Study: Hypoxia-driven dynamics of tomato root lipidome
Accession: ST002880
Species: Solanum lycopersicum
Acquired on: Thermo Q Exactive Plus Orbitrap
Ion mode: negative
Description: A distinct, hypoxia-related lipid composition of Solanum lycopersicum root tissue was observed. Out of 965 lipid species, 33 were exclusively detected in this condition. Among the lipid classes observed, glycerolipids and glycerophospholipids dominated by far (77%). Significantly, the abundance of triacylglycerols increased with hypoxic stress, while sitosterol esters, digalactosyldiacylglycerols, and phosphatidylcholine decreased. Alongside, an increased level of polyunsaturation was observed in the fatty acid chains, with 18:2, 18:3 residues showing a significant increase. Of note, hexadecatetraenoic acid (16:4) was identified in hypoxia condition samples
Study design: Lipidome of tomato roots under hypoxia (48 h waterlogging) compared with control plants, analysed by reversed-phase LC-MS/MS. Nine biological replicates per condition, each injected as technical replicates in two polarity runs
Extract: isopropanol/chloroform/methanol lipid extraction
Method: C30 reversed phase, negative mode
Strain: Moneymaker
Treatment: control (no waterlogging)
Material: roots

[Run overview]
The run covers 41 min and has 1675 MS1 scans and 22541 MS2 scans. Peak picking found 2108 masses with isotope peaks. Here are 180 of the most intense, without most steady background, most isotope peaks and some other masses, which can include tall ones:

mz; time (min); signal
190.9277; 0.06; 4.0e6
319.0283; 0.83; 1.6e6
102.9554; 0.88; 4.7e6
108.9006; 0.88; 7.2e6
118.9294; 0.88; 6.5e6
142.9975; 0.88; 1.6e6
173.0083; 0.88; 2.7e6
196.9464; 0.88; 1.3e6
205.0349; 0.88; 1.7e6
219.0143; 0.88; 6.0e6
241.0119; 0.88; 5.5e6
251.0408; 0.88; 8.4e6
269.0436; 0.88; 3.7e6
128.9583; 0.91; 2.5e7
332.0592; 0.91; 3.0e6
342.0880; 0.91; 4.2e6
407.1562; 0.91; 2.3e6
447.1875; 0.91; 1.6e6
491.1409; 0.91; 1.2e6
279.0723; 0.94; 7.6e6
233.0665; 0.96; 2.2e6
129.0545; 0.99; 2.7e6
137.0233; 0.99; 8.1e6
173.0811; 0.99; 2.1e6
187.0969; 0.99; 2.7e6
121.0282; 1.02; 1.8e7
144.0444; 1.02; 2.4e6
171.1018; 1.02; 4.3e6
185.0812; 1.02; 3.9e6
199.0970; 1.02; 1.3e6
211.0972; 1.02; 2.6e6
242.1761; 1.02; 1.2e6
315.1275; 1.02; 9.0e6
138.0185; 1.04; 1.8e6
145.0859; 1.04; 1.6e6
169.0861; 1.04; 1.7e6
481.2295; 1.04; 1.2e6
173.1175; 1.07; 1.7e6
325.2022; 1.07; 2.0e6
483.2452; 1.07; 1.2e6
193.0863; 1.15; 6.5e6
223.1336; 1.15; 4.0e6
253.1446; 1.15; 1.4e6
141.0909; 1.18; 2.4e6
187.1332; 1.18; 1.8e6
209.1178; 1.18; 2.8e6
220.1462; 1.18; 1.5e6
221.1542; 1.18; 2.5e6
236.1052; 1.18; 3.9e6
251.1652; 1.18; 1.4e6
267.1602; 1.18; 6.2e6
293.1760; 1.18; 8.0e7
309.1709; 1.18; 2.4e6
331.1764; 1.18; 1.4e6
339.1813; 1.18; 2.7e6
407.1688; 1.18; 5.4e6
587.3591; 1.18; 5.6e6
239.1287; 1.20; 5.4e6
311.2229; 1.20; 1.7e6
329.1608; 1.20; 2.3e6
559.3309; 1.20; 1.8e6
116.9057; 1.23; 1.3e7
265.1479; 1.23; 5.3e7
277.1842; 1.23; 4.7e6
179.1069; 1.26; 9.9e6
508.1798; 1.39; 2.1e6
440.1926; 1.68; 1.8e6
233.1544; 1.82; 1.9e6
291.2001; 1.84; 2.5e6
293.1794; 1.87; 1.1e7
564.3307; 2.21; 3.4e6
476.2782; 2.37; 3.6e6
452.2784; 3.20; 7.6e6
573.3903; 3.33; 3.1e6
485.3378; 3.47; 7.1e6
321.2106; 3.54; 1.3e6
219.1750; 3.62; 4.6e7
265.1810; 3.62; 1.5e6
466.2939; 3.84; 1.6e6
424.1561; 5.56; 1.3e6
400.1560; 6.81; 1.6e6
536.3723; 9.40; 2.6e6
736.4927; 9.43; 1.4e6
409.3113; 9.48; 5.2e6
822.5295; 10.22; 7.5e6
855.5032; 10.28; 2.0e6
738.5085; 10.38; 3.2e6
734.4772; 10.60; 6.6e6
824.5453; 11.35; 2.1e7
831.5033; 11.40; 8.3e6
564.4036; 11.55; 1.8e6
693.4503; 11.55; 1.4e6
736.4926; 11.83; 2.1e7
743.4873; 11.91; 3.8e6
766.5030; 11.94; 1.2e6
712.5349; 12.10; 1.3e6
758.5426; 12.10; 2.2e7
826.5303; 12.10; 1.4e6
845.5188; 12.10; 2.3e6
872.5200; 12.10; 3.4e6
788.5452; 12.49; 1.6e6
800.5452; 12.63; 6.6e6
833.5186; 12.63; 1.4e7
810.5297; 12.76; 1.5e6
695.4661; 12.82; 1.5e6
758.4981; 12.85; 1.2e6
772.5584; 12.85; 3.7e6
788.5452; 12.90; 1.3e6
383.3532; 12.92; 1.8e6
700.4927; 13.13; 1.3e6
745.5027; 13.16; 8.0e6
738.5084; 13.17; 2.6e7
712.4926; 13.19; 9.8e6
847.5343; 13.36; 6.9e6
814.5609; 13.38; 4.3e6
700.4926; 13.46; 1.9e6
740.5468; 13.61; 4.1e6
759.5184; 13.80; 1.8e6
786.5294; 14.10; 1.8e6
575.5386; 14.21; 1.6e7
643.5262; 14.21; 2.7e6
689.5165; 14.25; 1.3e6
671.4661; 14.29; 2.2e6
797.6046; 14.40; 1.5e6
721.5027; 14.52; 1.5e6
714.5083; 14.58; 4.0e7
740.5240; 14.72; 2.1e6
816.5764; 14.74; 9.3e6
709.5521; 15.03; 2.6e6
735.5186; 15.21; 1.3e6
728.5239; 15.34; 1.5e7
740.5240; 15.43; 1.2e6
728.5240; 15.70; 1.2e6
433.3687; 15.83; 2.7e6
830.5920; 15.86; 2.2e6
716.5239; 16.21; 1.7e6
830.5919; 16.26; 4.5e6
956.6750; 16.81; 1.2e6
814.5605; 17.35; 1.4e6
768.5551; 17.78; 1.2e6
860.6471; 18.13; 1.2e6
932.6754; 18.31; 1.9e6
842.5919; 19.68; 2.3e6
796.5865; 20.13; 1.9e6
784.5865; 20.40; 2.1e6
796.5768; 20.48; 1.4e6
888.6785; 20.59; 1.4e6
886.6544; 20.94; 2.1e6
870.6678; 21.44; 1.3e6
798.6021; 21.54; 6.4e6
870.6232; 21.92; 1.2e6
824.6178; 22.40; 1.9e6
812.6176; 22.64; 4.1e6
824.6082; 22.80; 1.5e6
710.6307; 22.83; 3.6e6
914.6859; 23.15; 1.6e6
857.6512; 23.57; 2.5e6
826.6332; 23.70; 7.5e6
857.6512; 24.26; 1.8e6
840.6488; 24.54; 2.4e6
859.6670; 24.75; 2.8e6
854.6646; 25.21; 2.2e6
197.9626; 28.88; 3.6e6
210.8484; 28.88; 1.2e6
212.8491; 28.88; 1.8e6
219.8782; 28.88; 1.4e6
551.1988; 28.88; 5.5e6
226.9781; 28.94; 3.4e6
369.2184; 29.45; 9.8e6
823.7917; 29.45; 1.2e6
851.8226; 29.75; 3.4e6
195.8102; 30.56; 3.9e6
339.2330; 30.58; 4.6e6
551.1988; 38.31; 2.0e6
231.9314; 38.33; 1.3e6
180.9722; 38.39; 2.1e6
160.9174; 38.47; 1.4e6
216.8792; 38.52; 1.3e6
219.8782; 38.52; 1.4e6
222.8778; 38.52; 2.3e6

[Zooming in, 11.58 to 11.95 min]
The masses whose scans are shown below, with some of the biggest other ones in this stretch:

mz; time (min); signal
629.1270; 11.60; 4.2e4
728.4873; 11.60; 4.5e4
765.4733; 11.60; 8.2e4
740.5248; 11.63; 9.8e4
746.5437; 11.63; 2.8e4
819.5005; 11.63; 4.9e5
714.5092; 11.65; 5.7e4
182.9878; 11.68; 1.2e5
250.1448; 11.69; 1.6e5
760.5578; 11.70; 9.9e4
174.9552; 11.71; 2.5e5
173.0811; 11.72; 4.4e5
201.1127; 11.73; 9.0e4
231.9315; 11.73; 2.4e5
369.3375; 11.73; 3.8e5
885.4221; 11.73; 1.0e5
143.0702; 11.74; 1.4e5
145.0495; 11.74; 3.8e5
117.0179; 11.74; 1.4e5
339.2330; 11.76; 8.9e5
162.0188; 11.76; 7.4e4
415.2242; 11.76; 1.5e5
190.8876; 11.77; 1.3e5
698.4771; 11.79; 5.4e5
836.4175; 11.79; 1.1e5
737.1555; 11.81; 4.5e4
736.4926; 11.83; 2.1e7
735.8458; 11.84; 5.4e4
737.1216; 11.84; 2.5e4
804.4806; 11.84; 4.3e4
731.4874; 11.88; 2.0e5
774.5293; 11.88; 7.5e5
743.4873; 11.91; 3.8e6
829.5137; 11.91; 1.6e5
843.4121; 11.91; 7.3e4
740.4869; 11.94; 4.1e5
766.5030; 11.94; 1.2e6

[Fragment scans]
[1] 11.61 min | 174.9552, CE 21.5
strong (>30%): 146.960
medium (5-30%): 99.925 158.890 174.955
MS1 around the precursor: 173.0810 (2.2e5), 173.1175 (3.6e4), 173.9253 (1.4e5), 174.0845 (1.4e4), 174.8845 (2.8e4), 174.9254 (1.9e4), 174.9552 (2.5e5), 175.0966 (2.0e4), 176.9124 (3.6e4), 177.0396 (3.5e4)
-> Likely inorganic or metal-containing ion. A better scan would help confirm this. Estimated probability 0.78.

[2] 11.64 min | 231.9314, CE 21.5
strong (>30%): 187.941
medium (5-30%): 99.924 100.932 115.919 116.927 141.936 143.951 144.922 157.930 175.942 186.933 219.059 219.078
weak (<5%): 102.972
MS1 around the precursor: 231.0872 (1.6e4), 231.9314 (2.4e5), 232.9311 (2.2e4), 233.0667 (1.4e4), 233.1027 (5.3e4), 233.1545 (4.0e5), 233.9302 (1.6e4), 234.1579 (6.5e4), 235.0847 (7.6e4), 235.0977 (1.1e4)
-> Likely inorganic or metal-containing ion. Estimated probability 0.80.

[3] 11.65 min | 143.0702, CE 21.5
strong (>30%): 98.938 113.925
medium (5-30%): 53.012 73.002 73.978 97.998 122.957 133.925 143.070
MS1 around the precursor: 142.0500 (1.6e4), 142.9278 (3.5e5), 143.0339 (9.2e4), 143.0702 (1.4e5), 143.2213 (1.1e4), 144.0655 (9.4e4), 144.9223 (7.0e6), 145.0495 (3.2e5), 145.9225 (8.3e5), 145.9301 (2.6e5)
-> Likely inorganic or metal-containing ion. A better scan would help confirm this. Estimated probability 0.78. The spectrum may be mixed.

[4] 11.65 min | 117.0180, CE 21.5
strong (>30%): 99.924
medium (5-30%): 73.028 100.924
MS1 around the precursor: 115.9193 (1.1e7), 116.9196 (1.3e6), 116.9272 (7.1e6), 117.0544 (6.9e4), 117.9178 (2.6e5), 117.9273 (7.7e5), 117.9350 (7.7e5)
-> Likely inorganic or metal-containing ion. Estimated probability 0.80. The spectrum may be mixed.

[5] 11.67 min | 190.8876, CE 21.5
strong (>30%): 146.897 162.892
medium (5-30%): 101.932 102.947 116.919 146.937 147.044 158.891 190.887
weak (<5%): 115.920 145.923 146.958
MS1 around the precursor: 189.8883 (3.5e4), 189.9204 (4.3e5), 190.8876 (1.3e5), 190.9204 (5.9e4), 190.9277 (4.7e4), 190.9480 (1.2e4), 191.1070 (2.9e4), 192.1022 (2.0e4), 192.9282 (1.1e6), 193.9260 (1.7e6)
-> Likely inorganic or metal-containing ion. Estimated probability 0.80. The spectrum may be mixed.

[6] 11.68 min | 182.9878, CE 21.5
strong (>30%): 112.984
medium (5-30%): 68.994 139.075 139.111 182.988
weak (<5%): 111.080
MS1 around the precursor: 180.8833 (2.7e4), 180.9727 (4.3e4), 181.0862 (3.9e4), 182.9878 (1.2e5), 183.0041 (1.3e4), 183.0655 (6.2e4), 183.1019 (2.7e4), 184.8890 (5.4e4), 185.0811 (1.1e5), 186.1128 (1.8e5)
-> Likely inorganic or metal-containing ion. A better scan would help confirm this. Estimated probability 0.78.

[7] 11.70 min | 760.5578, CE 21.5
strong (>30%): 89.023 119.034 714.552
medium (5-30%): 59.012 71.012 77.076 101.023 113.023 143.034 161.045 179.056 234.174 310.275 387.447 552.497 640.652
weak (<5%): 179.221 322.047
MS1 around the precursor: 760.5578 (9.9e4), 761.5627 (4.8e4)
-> Ion formula C41H78NO11-; adduct and structure open.

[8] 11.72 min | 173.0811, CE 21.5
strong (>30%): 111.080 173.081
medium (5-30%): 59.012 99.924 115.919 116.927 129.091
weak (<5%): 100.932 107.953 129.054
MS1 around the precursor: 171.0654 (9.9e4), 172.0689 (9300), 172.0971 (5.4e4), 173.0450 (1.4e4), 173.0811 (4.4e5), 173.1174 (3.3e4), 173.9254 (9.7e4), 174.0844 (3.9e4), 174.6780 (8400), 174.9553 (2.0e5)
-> Likely inorganic or metal-containing ion. A better scan would help confirm this. Estimated probability 0.78.

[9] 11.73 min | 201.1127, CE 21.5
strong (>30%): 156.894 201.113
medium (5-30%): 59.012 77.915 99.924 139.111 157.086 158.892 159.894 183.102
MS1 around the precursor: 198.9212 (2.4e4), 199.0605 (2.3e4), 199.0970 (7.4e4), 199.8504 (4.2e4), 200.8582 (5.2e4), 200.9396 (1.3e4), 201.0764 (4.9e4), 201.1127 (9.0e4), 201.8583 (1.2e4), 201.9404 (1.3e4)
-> Likely inorganic or metal-containing ion. A better scan would help confirm this. Estimated probability 0.78. The spectrum may be mixed.

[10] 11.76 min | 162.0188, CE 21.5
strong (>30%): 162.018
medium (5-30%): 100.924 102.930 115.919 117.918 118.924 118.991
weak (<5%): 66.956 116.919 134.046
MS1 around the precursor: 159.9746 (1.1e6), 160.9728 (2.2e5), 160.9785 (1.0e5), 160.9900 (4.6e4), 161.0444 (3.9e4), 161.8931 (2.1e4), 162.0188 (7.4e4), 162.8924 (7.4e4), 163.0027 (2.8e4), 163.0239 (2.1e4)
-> Likely inorganic or metal-containing ion. Estimated probability 0.80.

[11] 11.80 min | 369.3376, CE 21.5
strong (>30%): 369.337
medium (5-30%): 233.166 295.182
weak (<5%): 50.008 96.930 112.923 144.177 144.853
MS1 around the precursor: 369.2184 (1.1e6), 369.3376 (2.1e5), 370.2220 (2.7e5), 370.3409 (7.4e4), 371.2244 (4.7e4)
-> Ion formula C23H45O3-; adduct and structure open. A better scan would help confirm this. The spectrum may be mixed.

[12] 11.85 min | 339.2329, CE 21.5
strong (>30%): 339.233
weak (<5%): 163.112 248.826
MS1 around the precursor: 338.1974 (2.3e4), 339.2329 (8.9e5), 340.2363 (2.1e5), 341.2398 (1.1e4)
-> Likely 2,2`-Methylenebis(6-tert-butyl-p-cresol), Cc1cc(Cc2cc(C)cc(C(C)(C)C)c2O)c(O)c(C(C)(C)C)c1 (C23H32O2, [M-H]-).

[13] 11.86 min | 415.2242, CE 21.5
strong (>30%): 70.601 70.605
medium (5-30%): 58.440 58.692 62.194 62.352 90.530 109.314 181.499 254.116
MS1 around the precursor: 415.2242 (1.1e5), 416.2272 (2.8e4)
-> Tentative composition C21H36O6P-. May be an in-source fragment. Much of the strong signal is not assigned to this ion.

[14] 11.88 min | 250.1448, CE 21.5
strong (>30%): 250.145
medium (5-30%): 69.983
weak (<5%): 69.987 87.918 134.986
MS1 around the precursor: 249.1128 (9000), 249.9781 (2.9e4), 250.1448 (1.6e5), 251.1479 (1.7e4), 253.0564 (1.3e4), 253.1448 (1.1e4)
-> Likely inorganic or metal-containing ion. A better scan would help confirm this. Estimated probability 0.78.

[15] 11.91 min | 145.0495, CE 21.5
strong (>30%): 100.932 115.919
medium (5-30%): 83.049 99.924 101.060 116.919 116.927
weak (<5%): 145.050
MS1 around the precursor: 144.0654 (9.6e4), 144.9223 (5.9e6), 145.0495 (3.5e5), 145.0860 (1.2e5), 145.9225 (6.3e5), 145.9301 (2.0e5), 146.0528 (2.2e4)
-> Likely inorganic or metal-containing ion. Estimated probability 0.80. The spectrum may be mixed.

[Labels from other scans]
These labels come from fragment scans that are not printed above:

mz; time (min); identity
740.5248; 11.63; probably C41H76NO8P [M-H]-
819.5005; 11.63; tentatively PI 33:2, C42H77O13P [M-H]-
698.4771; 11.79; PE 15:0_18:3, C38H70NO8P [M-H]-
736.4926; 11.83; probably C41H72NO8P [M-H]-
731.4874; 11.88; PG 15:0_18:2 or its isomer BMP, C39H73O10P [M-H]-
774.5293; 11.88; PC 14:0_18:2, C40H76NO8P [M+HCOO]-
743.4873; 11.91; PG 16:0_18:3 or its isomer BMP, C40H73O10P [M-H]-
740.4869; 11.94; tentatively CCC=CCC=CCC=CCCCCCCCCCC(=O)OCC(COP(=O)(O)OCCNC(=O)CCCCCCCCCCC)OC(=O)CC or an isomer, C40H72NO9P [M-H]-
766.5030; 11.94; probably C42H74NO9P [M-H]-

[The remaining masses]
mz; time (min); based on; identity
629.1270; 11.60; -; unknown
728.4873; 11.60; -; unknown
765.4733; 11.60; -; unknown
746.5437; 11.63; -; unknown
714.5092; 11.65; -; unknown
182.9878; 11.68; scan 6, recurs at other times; probably an inorganic or metal-containing ion (perhaps background, or a peak's tail)
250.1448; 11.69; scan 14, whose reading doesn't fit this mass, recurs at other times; unknown (perhaps background, or a peak's tail)
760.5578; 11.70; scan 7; probably C41H78NO11-
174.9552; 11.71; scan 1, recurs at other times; probably an inorganic or metal-containing ion (perhaps background, or a peak's tail)
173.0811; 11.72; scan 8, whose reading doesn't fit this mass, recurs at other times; unknown (perhaps background, or a peak's tail)
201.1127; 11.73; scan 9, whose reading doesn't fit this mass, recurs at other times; unknown (perhaps background, or a peak's tail)
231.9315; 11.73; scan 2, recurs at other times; probably an inorganic or metal-containing ion (perhaps background, or a peak's tail)
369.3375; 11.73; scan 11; probably C23H45O3- (the spectrum may be mixed)
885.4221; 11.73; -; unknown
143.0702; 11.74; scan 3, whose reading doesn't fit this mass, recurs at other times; unknown (perhaps background, or a peak's tail)
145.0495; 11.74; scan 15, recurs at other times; probably an inorganic or metal-containing ion (perhaps background, or a peak's tail)
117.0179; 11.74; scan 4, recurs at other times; probably an inorganic or metal-containing ion (perhaps background, or a peak's tail)
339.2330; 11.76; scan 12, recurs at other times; likely 2,2`-Methylenebis(6-tert-butyl-p-cresol), C23H32O2 [M-H]-, usually a lab contaminant (perhaps background, or a peak's tail)
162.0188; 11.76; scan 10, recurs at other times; probably an inorganic or metal-containing ion (perhaps background, or a peak's tail)
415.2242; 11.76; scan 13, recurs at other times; tentatively C21H36O6P- (the spectrum may be mixed) (perhaps background, or a peak's tail)
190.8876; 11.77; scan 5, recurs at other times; probably an inorganic or metal-containing ion (perhaps background, or a peak's tail)
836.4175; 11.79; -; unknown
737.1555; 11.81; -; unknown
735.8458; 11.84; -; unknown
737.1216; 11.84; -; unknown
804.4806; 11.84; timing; probably [M-H+HCOONa]- of the molecule that gives 736.4926 (C41H72NO8P)
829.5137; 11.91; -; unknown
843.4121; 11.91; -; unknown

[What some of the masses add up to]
- At 11.83 min, 2 masses probably come from one molecule, C41H72NO8P: 736.4926 [M-H]- and 804.4806 [M-H+HCOONa]-.